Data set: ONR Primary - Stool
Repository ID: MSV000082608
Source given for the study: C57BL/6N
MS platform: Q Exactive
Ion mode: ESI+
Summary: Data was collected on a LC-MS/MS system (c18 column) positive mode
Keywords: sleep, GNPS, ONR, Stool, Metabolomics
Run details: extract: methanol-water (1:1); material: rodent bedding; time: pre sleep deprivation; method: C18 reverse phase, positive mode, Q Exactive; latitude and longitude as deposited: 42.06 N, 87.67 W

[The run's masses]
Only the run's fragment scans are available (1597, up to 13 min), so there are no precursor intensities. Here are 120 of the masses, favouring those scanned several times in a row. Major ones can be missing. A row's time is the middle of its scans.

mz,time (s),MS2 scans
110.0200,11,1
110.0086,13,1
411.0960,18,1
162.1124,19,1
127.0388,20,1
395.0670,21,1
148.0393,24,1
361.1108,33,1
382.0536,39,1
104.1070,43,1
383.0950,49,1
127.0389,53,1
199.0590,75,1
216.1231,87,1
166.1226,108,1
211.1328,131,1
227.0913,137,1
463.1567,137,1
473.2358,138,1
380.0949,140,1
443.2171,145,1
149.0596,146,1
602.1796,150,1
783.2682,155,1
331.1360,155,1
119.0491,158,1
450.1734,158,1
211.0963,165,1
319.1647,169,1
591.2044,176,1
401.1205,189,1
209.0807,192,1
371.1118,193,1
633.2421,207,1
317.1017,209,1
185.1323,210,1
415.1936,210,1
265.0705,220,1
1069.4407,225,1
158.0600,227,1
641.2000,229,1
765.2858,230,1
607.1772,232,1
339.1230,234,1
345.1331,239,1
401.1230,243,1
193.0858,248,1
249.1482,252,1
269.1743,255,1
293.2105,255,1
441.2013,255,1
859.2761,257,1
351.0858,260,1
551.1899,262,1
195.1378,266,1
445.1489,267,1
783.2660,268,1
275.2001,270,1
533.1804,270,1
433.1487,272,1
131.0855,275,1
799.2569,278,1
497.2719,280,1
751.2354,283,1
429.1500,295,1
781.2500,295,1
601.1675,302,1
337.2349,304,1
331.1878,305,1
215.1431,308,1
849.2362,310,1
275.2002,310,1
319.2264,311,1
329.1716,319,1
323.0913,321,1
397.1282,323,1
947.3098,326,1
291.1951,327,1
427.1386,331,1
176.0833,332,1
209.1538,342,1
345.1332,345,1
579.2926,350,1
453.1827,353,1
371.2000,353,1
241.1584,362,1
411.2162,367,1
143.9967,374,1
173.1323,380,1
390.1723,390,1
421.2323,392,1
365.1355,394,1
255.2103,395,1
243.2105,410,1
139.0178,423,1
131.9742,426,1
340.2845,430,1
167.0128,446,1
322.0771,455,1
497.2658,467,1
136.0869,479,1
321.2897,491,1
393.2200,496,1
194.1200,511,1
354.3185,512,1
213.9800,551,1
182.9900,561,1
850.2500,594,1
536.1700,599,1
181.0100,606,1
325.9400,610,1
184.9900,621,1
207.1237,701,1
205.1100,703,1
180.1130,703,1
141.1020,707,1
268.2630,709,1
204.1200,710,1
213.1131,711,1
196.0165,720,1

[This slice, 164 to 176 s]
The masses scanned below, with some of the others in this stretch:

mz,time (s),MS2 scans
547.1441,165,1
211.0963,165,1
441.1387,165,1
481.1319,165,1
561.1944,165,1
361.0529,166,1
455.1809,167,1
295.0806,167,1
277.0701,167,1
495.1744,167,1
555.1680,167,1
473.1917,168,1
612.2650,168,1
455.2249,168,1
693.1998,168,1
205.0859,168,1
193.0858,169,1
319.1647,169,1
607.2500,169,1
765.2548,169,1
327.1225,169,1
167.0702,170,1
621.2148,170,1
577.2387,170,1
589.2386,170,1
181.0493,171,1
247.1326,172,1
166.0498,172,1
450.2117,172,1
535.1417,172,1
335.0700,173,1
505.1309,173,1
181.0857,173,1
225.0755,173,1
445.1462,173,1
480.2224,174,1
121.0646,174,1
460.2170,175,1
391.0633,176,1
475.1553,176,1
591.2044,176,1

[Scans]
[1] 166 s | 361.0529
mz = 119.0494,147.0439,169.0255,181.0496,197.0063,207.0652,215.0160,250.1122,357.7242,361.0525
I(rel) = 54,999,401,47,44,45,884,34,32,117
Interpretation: Ion C15H14NaO9+, likely [M+Na]+ of C15H14O9; structure open.
Assigned peaks: 119.0494: C8H7O+ | 147.0439: C9H7O2+ | 169.0255: C9H6NaO2+ | 181.0496: C9H9O4+ | 197.0063: C6H6NaO6+ | 207.0652: C11H11O4+ | 215.0160: C6H8NaO7+ | 361.0525: precursor
Ranked candidates for C15H14O9 [M+Na]+: 2-O-acetyl-trans-coutaric acid, CC(=O)OC(C(=O)O)C(OC(=O)C=Cc1ccc(O)cc1)C(=O)O (0.10) | O=C(O)CC(C(=O)O)C(OC(=O)C=Cc1ccc(O)cc1)C(=O)O (0.07) | O=C(O)CC(CC(=O)O)(OC(=O)C=Cc1ccc(O)cc1)C(=O)O (in silico) (0.04) | none of these (0.79)

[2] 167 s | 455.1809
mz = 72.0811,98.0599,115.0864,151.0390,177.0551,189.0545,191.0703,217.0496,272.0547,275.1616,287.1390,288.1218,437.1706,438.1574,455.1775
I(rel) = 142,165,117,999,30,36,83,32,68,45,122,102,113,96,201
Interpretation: The ion is C24H27N2O7+.
Assigned peaks: 72.0811: C4H10N+ | 98.0599: C5H8NO+ | 115.0864: C5H11N2O+ | 151.0390: C8H7O3+ | 191.0703: C11H11O3+ | 272.0547: C14H10NO5+ | 287.1390: C16H19N2O3+ | 288.1218: C16H18NO4+ | 437.1706: C24H25N2O6+ (loss of H2O) | 455.1775: precursor

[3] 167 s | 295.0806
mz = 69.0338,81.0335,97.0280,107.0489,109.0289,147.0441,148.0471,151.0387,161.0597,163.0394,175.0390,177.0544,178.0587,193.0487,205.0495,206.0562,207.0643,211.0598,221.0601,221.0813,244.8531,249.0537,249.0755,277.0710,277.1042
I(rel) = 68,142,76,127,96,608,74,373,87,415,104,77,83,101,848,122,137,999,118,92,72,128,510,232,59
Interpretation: The ion is C14H15O7+.
Assigned peaks: 69.0338: C4H5O+ | 81.0335: C5H5O+ | 97.0280: C5H5O2+ | 107.0489: C7H7O+ | 109.0289: C6H5O2+ | 147.0441: C9H7O2+ | 151.0387: C8H7O3+ | 161.0597: C10H9O2+ | 163.0394: C9H7O3+ | 175.0390: C10H7O3+ | 177.0544: C10H9O3+ | 193.0487: C10H9O4+ | 205.0495: C11H9O4+ (loss of C3H6O3) | 207.0643: C11H11O4+ (loss of C3H4O3) | 211.0598: C10H11O5+ (loss of C4H4O2) | 221.0813: C12H13O4+ (loss of C2H2O3) | 249.0755: C13H13O5+ (loss of CH2O2) | 277.0710: C14H13O6+ (loss of H2O)

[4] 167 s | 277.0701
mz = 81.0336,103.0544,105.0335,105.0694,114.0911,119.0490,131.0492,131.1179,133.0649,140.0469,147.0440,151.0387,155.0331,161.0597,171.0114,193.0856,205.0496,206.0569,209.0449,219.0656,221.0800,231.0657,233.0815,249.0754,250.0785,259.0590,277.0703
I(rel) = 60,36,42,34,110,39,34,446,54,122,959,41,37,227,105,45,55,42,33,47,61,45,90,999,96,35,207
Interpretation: The ion is C14H13O6+.
Assigned peaks: 81.0336: C5H5O+ | 105.0335: C7H5O+ | 133.0649: C9H9O+ | 140.0469: C7H8O3+• | 147.0440: C9H7O2+ | 151.0387: C8H7O3+ | 161.0597: C10H9O2+ | 193.0856: C11H13O3+ (loss of C3O3) | 205.0496: C11H9O4+ (loss of C3H4O2) | 219.0656: C12H11O4+ (loss of C2H2O2) | 221.0800: C12H13O4+ (loss of C2O2) | 231.0657: C13H11O4+ (loss of CH2O2) | 233.0815: C13H13O4+ (loss of CO2) | 249.0754: C13H13O5+ (loss of CO) | 277.0703: precursor

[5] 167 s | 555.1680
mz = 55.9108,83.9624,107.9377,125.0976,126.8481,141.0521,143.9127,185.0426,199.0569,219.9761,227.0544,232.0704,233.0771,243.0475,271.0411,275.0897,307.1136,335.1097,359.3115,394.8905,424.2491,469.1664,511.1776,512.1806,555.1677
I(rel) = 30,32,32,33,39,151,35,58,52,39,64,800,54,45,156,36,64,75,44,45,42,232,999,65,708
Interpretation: Ion C23H32NaO14+, likely [M+Na]+ of C23H32O14; structure open.
Assigned peaks: 141.0521: C5H10NaO3+ | 185.0426: C6H10NaO5+ | 199.0569: C7H12NaO5+ | 227.0544: C10H11O6+ | 232.0704: C11H13NaO4+• | 243.0475: C8H12NaO7+ | 335.1097: C15H20NaO7+ | 469.1664: C20H30NaO11+ (loss of C3H2O3) | 511.1776: C22H32NaO12+ (loss of CO2) | 555.1677: precursor
Ranked candidates for C23H32O14 [M+Na]+: COc1cc(C=CCO)cc(OC)c1OC(CO)COC1OC(COC(=O)CC(=O)O)C(O)C(O)C1O (in silico) (0.19) | none of these (0.81)

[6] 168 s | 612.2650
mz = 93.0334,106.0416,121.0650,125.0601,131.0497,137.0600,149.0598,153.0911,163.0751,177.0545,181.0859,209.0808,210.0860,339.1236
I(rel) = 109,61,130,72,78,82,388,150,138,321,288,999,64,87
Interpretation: Ion C29H42NO13+, likely [M+NH4]+ of C29H38O13; structure open.
Assigned peaks: 93.0334: C6H5O+ | 121.0650: C8H9O+ | 125.0601: C7H9O2+ | 131.0497: C9H7O+ | 137.0600: C8H9O2+ | 149.0598: C9H9O2+ | 153.0911: C9H13O2+ | 163.0751: C10H11O2+ | 177.0545: C10H9O3+ | 181.0859: C10H13O3+ | 209.0808: C11H13O4+

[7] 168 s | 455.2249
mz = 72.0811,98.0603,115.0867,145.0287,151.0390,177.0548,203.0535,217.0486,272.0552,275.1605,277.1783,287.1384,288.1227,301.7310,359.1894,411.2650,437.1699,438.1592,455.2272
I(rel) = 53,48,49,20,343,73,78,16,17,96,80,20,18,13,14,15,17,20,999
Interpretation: Small ions: 115.0867 C5H11N2O+, 98.0603 C5H8NO+, 72.0811 C4H10N+.

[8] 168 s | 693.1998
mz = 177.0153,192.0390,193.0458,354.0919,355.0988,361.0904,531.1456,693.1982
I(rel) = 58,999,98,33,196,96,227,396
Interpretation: Ion C30H38NaO17+, likely [M+Na]+ of C30H38O17; structure open. Likely class: Organooxygen compounds.
Assigned peaks: 177.0153: C7H6NaO4+ | 192.0390: C8H9NaO4+• | 355.0988: C14H20NaO9+ | 531.1456: C24H28NaO12+ | 693.1982: precursor
Ranked candidates for C30H38O17 [M+Na]+: COc1cc(C=CC(=O)OCC2OC(Oc3cc(OC)c(OC4OC(CO)C(O)C(O)C4O)c(OC)c3)C(O)C(O)C2O)ccc1O (in silico) (0.13) | none of these (0.87)

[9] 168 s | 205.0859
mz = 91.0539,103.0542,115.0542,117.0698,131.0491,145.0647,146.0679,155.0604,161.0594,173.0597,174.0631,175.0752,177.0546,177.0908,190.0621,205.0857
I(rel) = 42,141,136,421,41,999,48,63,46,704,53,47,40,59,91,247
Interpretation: Level 3: related to the [M+H-H2O]+ ion of Sinapyl alcohol, COc1cc(C=CCO)cc(OC)c1O, with +C (+12.0000 Da). That gives C12H13O3+.
Assigned peaks: 91.0539: C7H7+ | 103.0542: C8H7+ | 115.0542: C9H7+ (loss of C3H6O3) | 117.0698: C9H9+ (loss of C3H4O3) | 131.0491: C9H7O+ (loss of C3H6O2) | 145.0647: C10H9O+ (loss of C2H4O2) | 161.0594: C10H9O2+ (loss of C2H4O) | 173.0597: C11H9O2+ (loss of CH4O) | 177.0546: C10H9O3+ (loss of C2H4) | 177.0908: C11H13O2+ (loss of CO) | 205.0857: precursor

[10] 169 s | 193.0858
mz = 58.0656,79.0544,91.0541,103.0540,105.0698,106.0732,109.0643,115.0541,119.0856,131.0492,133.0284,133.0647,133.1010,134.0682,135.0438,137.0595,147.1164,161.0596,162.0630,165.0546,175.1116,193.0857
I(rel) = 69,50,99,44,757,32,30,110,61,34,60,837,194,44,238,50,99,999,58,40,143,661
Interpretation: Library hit: Sinapyl alcohol; C11H14O4; [M+H-H2O]+; COc1cc(C=CCO)cc(OC)c1O.
Assigned peaks: 79.0544: C6H7+ | 91.0541: C7H7+ benzyl/tropylium | 103.0540: C8H7+ (loss of C3H6O3) | 105.0698: C8H9+ (loss of C3H4O3) | 109.0643: C7H9O+ (loss of C4H4O2) | 115.0541: C9H7+ (loss of C2H6O3) | 119.0856: C9H11+ (loss of C2H2O3) | 131.0492: C9H7O+ (loss of C2H6O2) | 133.0284: C8H5O2+ (loss of C3H8O) | 133.0647: C9H9O+ (loss of C2H4O2) | 135.0438: C8H7O2+ (loss of C3H6O) | 137.0595: C8H9O2+ (loss of C3H4O) | 161.0596: C10H9O2+ (loss of CH4O) | 165.0546: C9H9O3+ (loss of C2H4) | 193.0857: precursor

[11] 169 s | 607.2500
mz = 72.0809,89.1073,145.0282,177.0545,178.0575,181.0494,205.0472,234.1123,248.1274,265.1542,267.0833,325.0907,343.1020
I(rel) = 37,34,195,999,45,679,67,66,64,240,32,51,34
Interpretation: Ion C29H39N2O12+, likely [M+H]+ of C29H38N2O12; structure open.
Assigned peaks: 145.0282: C9H5O2+ | 177.0545: C10H9O3+ | 181.0494: C9H9O4+ | 234.1123: C13H16NO3+ | 248.1274: C14H18NO3+ | 265.1542: C14H21N2O3+ | 325.0907: C15H17O8+
Ranked candidates for C29H38N2O12 [M+H]+: COc1cc(C=CC(=O)NCCCCN)ccc1OC1OC(COC(=O)c2cc(OC)c(O)c(OC)c2)C(O)C(O)C1O (in silico) (0.19) | none of these (0.81)

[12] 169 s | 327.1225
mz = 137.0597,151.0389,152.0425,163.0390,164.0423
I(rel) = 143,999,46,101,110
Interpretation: Ion C19H19O5+, likely [M+H]+ of C19H18O5; structure open.
Assigned peaks: 137.0597: C8H9O2+ | 151.0389: C8H7O3+ | 163.0390: C9H7O3+

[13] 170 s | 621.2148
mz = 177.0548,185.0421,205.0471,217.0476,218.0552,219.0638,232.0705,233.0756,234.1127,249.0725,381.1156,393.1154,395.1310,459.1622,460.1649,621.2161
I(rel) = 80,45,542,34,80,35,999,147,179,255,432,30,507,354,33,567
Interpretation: Ion C28H38NaO14+, likely [M+Na]+ of C28H38O14; structure open.
Assigned peaks: 177.0548: C10H9O3+ | 185.0421: C6H10NaO5+ | 205.0471: C9H10NaO4+ | 232.0705: C11H13NaO4+• | 249.0725: C11H14NaO5+ | 381.1156: C16H22NaO9+ | 395.1310: C17H24NaO9+ | 459.1622: C22H28NaO9+ | 621.2161: precursor
Ranked candidates for C28H38O14 [M+Na]+: COc1cc(C=CCO)cc(OC)c1OC(CO)C(O)c1cc(OC)c(OC2OC(CO)C(O)C(O)C2O)c(OC)c1 (0.44) | COc1cc(C(O)C(COC2OC(CO)C(O)C(O)C2O)Oc2c(OC)cc(CC=CO)cc2OC)cc(OC)c1O (0.04) | COc1cc(OC(CO)C(O)c2cc(OC)c(OC3OC(CO)C(O)C(O)C3O)c(OC)c2)c(OC)cc1C=CCO (0.04) | none of these (0.48)

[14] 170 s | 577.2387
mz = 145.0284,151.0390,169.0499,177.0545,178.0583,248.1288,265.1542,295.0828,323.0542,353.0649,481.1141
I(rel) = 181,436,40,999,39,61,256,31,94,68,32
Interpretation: Ion C28H37N2O11+, likely [M+H]+ of C28H36N2O11; structure open.
Assigned peaks: 145.0284: C9H5O2+ | 151.0390: C8H7O3+ | 177.0545: C10H9O3+ | 248.1288: C14H18NO3+ | 265.1542: C14H21N2O3+

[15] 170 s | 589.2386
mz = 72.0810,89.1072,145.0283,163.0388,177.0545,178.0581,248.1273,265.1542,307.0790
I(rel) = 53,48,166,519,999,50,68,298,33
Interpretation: Ion formula probably C29H37N2O11+. This ion alone may not settle the call.
Assigned peaks: 72.0810: C4H10N+ | 89.1072: C4H13N2+ | 145.0283: C9H5O2+ | 163.0388: C9H7O3+ | 177.0545: C10H9O3+ | 248.1273: C14H18NO3+ | 265.1542: C14H21N2O3+

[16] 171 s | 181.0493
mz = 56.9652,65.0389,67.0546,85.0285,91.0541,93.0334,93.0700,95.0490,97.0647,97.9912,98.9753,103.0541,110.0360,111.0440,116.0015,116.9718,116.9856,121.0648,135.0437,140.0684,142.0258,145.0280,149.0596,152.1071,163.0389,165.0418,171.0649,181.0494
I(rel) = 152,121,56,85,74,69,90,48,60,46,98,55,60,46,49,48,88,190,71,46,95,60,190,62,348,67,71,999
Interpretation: The ion is C9H9O4+.
Assigned peaks: 65.0389: C5H5+ | 67.0546: C5H7+ | 85.0285: C4H5O2+ (loss of C5H4O2) | 91.0541: C7H7+ (loss of C2H2O4) | 93.0334: C6H5O+ (loss of C3H4O3) | 93.0700: C7H9+ (loss of C2O4) | 95.0490: C6H7O+ (loss of C3H2O3) | 97.0647: C6H9O+ (loss of C3O3) | 103.0541: C8H7+ (loss of CH2O4) | 110.0360: C6H6O2+• | 111.0440: C6H7O2+ (loss of C3H2O2) | 135.0437: C8H7O2+ (loss of CH2O2) | 142.0258: C6H6O4+• | 145.0280: C9H5O2+ (loss of 2 H2O) | 163.0389: C9H7O3+ (loss of H2O) | 181.0494: precursor

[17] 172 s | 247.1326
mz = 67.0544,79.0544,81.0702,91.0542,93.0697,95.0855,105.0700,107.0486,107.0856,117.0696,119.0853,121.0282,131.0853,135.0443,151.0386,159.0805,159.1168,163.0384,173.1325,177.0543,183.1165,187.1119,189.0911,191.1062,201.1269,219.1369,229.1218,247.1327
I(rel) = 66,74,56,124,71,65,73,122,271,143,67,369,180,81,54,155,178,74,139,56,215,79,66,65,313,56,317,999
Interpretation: The ion is C15H19O3+.
Assigned peaks: 67.0544: C5H7+ | 79.0544: C6H7+ | 81.0702: C6H9+ | 91.0542: C7H7+ | 93.0697: C7H9+ | 95.0855: C7H11+ | 105.0700: C8H9+ | 107.0486: C7H7O+ | 107.0856: C8H11+ | 117.0696: C9H9+ | 119.0853: C9H11+ | 121.0282: C7H5O2+ | 131.0853: C10H11+ | 135.0443: C8H7O2+ | 151.0386: C8H7O3+ (loss of C7H12) | 159.0805: C11H11O+ (loss of C4H8O2) | 159.1168: C12H15+ (loss of C3H4O3) | 163.0384: C9H7O3+ (loss of C6H12) | 173.1325: C13H17+ (loss of C2H2O3) | 177.0543: C10H9O3+ (loss of C5H10) | 183.1165: C14H15+ (loss of CH2O2 + H2O) | 187.1119: C13H15O+ (loss of C2H4O2) | 189.0911: C12H13O2+ (loss of C3H6O) | 191.1062: C12H15O2+ (loss of C3H4O) | 201.1269: C14H17O+ (loss of CH2O2) | 229.1218: C15H17O2+ (loss of H2O) | 247.1327: precursor

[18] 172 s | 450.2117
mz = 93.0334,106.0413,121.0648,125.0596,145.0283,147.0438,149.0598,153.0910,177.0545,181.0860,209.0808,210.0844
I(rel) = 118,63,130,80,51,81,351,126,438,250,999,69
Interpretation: Ion C23H32NO8+, likely [M+NH4]+ of C23H28O8; structure open.
Assigned peaks: 93.0334: C6H5O+ | 121.0648: C8H9O+ | 125.0596: C7H9O2+ | 145.0283: C9H5O2+ | 147.0438: C9H7O2+ | 149.0598: C9H9O2+ | 153.0910: C9H13O2+ | 177.0545: C10H9O3+ | 181.0860: C10H13O3+ | 209.0808: C11H13O4+

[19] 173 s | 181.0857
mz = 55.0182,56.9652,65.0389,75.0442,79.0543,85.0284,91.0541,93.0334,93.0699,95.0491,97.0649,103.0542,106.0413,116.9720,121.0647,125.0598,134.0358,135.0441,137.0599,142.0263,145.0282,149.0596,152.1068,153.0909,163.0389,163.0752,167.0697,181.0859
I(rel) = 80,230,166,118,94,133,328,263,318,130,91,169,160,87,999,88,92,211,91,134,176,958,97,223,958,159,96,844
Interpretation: The ion is C10H13O3+.
Assigned peaks: 55.0182: C3H3O+ | 65.0389: C5H5+ | 75.0442: C3H7O2+ | 79.0543: C6H7+ | 85.0284: C4H5O2+ (loss of C6H8O) | 91.0541: C7H7+ (loss of C3H6O3) | 93.0334: C6H5O+ (loss of C4H8O2) | 93.0699: C7H9+ (loss of C3H4O3) | 95.0491: C6H7O+ (loss of C4H6O2) | 97.0649: C6H9O+ (loss of C4H4O2) | 103.0542: C8H7+ (loss of C2H6O3) | 106.0413: C7H6O+• | 121.0647: C8H9O+ (loss of C2H4O2) | 125.0598: C7H9O2+ (loss of C3H4O) | 135.0441: C8H7O2+ (loss of C2H6O) | 137.0599: C8H9O2+ (loss of C2H4O) | 149.0596: C9H9O2+ (loss of CH4O) | 153.0909: C9H13O2+ (loss of CO) | 163.0752: C10H11O2+ (loss of H2O) | 167.0697: C9H11O3+ (loss of CH2) | 181.0859: precursor

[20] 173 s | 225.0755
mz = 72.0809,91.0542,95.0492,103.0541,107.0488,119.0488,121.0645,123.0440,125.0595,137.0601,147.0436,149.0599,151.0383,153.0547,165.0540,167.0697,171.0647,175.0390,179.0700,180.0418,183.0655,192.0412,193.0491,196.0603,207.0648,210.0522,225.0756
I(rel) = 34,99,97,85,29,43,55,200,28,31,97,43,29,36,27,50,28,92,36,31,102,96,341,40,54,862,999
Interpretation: The ion is C11H13O5+.
Assigned peaks: 91.0542: C7H7+ | 95.0492: C6H7O+ | 103.0541: C8H7+ | 119.0488: C8H7O+ | 121.0645: C8H9O+ | 123.0440: C7H7O2+ | 147.0436: C9H7O2+ (loss of C2H6O3) | 149.0599: C9H9O2+ (loss of C2H4O3) | 153.0547: C8H9O3+ (loss of C3H4O2) | 167.0697: C9H11O3+ (loss of C2H2O2) | 175.0390: C10H7O3+ | 179.0700: C10H11O3+ (loss of CH2O2) | 183.0655: C9H11O4+ (loss of C2H2O) | 192.0412: C10H8O4+• | 193.0491: C10H9O4+ (loss of CH4O) | 207.0648: C11H11O4+ (loss of H2O) | 210.0522: C10H10O5+• | 225.0756: precursor

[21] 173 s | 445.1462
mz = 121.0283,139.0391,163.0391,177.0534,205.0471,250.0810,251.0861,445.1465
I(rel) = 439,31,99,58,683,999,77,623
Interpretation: Ion C21H26NaO9+, likely [M+Na]+ of C21H26O9; structure open.
Assigned peaks: 121.0283: C7H5O2+ | 163.0391: C9H7O3+ | 205.0471: C9H10NaO4+ | 250.0810: C11H15NaO5+• | 445.1465: precursor

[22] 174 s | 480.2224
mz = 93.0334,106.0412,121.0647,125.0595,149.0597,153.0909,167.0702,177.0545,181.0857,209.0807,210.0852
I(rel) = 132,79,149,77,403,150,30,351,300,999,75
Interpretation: Ion C24H34NO9+, likely [M+NH4]+ of C24H30O9; structure open.
Assigned peaks: 93.0334: C6H5O+ | 121.0647: C8H9O+ | 125.0595: C7H9O2+ | 149.0597: C9H9O2+ | 153.0909: C9H13O2+ | 177.0545: C10H9O3+ | 181.0857: C10H13O3+ | 209.0807: C11H13O4+

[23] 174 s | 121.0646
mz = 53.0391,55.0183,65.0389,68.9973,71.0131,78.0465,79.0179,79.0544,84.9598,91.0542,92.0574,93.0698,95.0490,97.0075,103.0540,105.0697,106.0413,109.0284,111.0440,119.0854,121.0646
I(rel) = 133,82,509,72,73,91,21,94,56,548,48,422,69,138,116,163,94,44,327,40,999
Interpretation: The ion is C8H9O+. This scan alone may not settle the call.
Assigned peaks: 53.0391: C4H5+ (loss of C4H4O) | 55.0183: C3H3O+ (loss of C5H6) | 65.0389: C5H5+ (loss of C3H4O) | 78.0465: C6H6+• | 79.0544: C6H7+ (loss of C2H2O) | 91.0542: C7H7+ (loss of CH2O) | 93.0698: C7H9+ (loss of CO) | 95.0490: C6H7O+ (loss of C2H2) | 103.0540: C8H7+ (loss of H2O) | 106.0413: C7H6O+• | 121.0646: precursor

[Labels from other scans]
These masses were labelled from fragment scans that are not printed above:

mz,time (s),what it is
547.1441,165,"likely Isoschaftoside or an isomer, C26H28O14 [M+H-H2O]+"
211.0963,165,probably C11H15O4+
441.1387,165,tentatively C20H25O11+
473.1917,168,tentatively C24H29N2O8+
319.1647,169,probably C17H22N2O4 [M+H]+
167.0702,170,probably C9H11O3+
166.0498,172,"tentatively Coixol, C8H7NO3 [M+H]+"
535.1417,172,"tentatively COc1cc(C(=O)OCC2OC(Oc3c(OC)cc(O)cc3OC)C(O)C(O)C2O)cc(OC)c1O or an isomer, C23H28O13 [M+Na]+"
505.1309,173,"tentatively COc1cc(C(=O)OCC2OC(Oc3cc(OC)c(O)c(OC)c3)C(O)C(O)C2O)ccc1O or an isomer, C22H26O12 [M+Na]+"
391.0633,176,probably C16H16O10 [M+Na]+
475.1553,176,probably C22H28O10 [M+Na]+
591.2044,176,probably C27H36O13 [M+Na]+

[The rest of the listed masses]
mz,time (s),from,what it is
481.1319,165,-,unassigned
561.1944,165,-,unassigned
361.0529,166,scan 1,probably C15H14O9 [M+Na]+
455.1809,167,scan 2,C24H27N2O7+
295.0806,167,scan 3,C14H15O7+
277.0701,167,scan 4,C14H13O6+
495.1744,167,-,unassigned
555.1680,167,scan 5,probably C23H32O14 [M+Na]+
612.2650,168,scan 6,probably C29H38O13 [M+NH4]+
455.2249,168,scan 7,unassigned
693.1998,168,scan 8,probably C30H38O17 [M+Na]+
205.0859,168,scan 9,C12H13O3+
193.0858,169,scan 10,"putatively Sinapyl alcohol, C11H14O4 [M+H-H2O]+"
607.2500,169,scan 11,probably C29H38N2O12 [M+H]+
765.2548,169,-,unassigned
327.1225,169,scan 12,probably C19H18O5 [M+H]+
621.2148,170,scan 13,probably C28H38O14 [M+Na]+
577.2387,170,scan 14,probably C28H36N2O11 [M+H]+
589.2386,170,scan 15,tentatively C29H37N2O11+
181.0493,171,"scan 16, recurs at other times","C9H9O4+ (perhaps background, or a peak's tail)"
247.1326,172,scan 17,C15H19O3+
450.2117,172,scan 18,probably C23H28O8 [M+NH4]+
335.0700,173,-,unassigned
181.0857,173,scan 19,C10H13O3+
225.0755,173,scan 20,C11H13O5+
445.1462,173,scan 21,probably C21H26O9 [M+Na]+
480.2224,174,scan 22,probably C24H30O9 [M+NH4]+
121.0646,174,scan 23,probably C8H9O+
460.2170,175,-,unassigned